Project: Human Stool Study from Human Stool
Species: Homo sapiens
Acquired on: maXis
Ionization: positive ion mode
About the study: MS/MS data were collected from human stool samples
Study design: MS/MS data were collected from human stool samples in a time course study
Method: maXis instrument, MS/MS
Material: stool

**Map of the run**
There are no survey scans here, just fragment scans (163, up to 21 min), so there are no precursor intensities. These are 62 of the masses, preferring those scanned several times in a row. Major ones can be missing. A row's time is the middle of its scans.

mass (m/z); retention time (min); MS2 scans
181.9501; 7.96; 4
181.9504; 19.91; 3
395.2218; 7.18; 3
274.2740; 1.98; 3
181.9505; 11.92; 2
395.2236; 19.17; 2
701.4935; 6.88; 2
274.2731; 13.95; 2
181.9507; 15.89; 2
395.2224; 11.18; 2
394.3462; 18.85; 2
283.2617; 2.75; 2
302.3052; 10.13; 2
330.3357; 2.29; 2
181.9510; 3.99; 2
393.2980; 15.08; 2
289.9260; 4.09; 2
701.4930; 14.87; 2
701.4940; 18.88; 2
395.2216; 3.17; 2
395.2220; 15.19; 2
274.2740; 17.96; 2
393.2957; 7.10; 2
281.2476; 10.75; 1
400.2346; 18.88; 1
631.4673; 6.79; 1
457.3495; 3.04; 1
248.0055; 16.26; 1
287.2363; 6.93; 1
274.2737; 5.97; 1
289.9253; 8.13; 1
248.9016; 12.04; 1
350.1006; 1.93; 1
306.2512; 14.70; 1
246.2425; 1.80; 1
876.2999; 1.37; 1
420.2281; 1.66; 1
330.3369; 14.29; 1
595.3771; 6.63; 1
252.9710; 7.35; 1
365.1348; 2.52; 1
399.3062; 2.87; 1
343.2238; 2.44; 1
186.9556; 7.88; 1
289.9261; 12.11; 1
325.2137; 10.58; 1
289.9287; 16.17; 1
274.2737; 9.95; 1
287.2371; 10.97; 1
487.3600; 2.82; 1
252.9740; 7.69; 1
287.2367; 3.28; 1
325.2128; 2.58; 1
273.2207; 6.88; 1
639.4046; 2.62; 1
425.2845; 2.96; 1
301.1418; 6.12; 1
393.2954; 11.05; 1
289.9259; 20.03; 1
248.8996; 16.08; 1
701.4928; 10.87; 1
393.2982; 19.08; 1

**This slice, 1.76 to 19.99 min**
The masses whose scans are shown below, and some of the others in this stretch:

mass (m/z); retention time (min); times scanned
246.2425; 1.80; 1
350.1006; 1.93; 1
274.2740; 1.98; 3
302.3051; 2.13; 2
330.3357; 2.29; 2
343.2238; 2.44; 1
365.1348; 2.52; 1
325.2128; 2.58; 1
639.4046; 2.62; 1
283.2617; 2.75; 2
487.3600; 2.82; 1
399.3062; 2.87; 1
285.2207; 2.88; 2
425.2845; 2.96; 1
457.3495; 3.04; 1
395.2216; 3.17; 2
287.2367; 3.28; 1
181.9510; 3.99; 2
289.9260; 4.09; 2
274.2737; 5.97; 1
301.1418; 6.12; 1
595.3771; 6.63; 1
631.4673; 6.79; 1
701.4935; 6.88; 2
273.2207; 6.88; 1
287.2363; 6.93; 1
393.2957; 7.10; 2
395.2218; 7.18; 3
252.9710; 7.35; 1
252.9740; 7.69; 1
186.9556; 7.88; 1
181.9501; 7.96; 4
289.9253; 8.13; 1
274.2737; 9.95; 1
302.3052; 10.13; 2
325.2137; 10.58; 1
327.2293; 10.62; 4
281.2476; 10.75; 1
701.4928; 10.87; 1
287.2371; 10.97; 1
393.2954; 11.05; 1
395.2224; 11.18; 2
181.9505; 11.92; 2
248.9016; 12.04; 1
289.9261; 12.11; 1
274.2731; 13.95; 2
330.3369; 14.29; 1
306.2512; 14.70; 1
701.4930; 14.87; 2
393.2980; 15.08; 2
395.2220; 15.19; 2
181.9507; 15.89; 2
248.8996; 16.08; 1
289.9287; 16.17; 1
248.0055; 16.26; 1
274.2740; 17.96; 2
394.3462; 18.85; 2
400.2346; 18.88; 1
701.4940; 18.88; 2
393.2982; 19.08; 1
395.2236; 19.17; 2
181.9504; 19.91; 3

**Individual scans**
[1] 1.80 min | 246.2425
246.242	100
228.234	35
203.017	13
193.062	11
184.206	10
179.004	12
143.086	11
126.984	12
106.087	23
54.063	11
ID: Tentative composition C14H32NO2+.

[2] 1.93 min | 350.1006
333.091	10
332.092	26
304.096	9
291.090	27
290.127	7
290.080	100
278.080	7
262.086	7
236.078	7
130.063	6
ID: Formula candidates: C12H20N3O7S+ 0.45. Mass differences fit H2O to 332.092, C2H4O2 to 290.080.

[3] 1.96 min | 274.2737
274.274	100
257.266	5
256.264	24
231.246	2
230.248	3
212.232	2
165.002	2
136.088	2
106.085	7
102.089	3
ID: Ion C16H36NO2+, likely [M+H]+ of C16H35NO2; structure open. (p = 0.71).
Fragment ions: 106.085 C4H12NO2+; 230.248 C14H32NO+ (loss of C2H4O); 256.264 C16H34NO+ (loss of H2O); 274.274 C16H36NO2+ (precursor)

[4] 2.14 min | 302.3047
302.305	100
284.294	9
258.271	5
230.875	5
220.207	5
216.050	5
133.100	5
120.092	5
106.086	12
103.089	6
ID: Tentative composition C18H40NO2+.

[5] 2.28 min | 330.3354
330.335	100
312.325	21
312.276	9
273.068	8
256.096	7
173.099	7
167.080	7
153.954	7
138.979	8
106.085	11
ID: Tentative composition C20H44NO2+.

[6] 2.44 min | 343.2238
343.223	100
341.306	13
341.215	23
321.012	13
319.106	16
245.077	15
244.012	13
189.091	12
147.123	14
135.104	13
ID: Tentative composition C20H32NaO3+. This ion alone may not settle the call. Much of the strong signal is not assigned to this ion.

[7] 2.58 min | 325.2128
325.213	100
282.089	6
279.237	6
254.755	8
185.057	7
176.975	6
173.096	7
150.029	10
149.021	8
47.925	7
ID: The ion is C20H30NaO2+. This ion alone may not settle the call.

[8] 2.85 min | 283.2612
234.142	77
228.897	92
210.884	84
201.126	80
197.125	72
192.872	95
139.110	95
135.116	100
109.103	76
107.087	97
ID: Tentative composition C18H35O2+. This scan alone may not settle the call. Much of the strong signal is not assigned to this ion.

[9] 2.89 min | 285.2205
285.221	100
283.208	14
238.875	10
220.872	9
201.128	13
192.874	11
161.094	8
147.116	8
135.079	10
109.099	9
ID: Tentative composition C20H29O+.

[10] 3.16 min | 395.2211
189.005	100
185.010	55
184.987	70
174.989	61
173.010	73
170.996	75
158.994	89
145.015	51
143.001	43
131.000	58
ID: Likely metal adduct ion. This scan alone may not settle the call. (p = 0.63)

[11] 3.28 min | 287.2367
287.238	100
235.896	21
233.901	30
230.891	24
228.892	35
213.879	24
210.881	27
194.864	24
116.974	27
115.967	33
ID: Tentative composition C20H31O+. Much of the strong signal is not assigned to this ion.

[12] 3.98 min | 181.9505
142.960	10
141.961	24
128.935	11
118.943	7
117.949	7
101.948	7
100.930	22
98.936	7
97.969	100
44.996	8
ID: Likely inorganic or metal-containing ion. (p = 0.80)

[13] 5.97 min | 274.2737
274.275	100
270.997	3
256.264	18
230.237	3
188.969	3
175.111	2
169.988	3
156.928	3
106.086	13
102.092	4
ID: The ion is C16H36NO2+.

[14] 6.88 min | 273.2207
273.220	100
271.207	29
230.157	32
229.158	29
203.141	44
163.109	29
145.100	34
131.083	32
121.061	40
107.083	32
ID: Tentative composition C19H29O+. Much of the strong signal is not assigned to this ion.

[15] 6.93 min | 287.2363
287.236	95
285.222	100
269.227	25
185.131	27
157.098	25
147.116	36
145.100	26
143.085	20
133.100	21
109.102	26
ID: The ion is C20H31O+.

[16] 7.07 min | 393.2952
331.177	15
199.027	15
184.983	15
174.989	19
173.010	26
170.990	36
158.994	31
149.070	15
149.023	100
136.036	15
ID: Tentative composition C22H42NaO4+. This scan alone may not settle the call. Much of the strong signal is not assigned to this ion.

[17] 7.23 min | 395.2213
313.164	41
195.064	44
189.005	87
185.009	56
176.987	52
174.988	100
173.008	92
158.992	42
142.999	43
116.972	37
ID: Likely metal adduct ion. This scan alone may not settle the call. (p = 0.68)

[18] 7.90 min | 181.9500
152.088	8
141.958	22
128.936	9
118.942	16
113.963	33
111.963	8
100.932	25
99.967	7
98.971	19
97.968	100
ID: Likely inorganic or metal-containing ion. (p = 0.80)

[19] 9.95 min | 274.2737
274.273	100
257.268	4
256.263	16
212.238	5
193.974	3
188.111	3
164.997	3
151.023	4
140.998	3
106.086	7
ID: Tentative composition C16H36NO2+.

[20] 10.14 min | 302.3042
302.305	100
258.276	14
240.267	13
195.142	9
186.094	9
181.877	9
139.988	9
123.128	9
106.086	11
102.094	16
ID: Tentative composition C18H40NO2+.

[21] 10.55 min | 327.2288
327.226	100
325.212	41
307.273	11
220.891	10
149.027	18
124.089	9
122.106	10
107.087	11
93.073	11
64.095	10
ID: By mass alone: 107.087 C8H11+.

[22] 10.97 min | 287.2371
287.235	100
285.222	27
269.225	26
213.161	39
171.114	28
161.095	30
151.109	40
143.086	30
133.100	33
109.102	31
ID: The ion is C20H31O+.

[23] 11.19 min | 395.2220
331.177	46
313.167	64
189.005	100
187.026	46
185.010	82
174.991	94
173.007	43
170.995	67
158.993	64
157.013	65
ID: Likely metal adduct ion. This scan alone may not settle the call. (p = 0.60)

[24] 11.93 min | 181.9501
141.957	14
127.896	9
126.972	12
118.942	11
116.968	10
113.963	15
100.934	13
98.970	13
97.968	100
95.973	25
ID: Likely inorganic or metal-containing ion. This scan alone may not settle the call. (p = 0.78)

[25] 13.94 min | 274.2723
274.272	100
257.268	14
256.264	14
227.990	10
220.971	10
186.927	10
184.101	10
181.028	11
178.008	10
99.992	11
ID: Tentative composition C16H36NO2+. This scan alone may not settle the call.

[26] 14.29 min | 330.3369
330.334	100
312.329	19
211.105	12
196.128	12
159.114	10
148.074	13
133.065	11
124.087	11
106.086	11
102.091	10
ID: Tentative composition C20H44NO2+.

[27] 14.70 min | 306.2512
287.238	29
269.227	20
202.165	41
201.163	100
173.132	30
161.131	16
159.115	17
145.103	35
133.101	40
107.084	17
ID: The ion is C20H33O2+. What was isolated is the M+1 isotope of that ion. (p = 0.97)

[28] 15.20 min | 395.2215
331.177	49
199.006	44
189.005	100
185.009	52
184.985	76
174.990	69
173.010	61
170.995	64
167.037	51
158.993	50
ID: Likely metal adduct ion. (p = 0.71)

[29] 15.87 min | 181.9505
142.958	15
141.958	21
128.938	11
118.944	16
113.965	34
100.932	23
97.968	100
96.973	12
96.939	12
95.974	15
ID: Likely inorganic or metal-containing ion. This scan alone may not settle the call. (p = 0.78)

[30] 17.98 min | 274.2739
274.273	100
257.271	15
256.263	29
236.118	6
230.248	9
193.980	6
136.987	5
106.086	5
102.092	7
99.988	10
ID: Tentative composition C16H36NO2+.

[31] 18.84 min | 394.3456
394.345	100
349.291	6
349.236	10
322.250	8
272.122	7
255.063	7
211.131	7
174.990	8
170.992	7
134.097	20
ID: The ion is C28H44N+. This scan alone may not settle the call.

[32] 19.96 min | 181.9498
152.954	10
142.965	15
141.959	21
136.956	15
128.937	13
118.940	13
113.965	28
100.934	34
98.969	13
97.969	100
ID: Likely inorganic or metal-containing ion. (p = 0.80)

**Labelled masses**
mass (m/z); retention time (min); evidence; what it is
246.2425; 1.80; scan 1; tentatively C14H32NO2+
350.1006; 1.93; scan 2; unlabelled
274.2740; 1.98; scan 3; probably C16H35NO2 [M+H]+
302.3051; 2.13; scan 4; tentatively C18H40NO2+
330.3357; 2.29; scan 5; tentatively C20H44NO2+
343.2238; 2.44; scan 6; tentatively C20H32NaO3+ (the spectrum may be mixed)
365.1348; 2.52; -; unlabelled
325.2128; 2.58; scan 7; probably C20H30NaO2+
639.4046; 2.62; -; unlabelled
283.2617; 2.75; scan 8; tentatively C18H35O2+ (the spectrum may be mixed)
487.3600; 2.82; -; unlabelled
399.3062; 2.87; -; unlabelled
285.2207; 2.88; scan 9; tentatively C20H29O+
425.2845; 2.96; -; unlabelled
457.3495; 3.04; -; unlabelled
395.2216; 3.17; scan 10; probably a metal adduct ion
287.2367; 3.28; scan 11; tentatively C20H31O+ (the spectrum may be mixed)
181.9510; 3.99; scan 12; probably an inorganic or metal-containing ion
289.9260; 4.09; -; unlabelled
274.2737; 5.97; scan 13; probably C16H36NO2+
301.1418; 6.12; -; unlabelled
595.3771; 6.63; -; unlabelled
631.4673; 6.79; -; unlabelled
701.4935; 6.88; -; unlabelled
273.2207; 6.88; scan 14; tentatively C19H29O+ (the spectrum may be mixed)
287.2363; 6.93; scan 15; probably C20H31O+
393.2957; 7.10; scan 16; tentatively C22H42NaO4+ (the spectrum may be mixed)
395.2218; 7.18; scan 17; probably a metal adduct ion
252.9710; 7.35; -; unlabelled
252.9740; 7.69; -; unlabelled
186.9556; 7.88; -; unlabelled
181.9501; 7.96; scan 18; probably an inorganic or metal-containing ion
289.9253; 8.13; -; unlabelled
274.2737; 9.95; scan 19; tentatively C16H36NO2+
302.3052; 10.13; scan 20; tentatively C18H40NO2+
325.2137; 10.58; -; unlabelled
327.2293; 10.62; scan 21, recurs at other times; unlabelled (perhaps background, or a peak's tail)
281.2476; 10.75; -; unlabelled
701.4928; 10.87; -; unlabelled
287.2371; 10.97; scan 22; probably C20H31O+
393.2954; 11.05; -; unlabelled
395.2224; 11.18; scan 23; probably a metal adduct ion
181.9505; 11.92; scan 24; probably an inorganic or metal-containing ion
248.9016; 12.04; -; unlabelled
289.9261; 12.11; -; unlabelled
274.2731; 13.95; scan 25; tentatively C16H36NO2+
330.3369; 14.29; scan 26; tentatively C20H44NO2+
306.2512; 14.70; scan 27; perhaps an isotope peak of C20H33O2+
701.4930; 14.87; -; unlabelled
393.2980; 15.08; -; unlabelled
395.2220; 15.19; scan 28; probably a metal adduct ion
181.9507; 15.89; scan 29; probably an inorganic or metal-containing ion
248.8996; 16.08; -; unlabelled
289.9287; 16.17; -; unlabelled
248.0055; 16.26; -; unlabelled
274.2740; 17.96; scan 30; tentatively C16H36NO2+
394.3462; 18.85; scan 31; probably C28H44N+
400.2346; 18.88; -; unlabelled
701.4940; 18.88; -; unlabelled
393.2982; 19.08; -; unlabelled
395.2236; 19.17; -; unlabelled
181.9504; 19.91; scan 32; probably an inorganic or metal-containing ion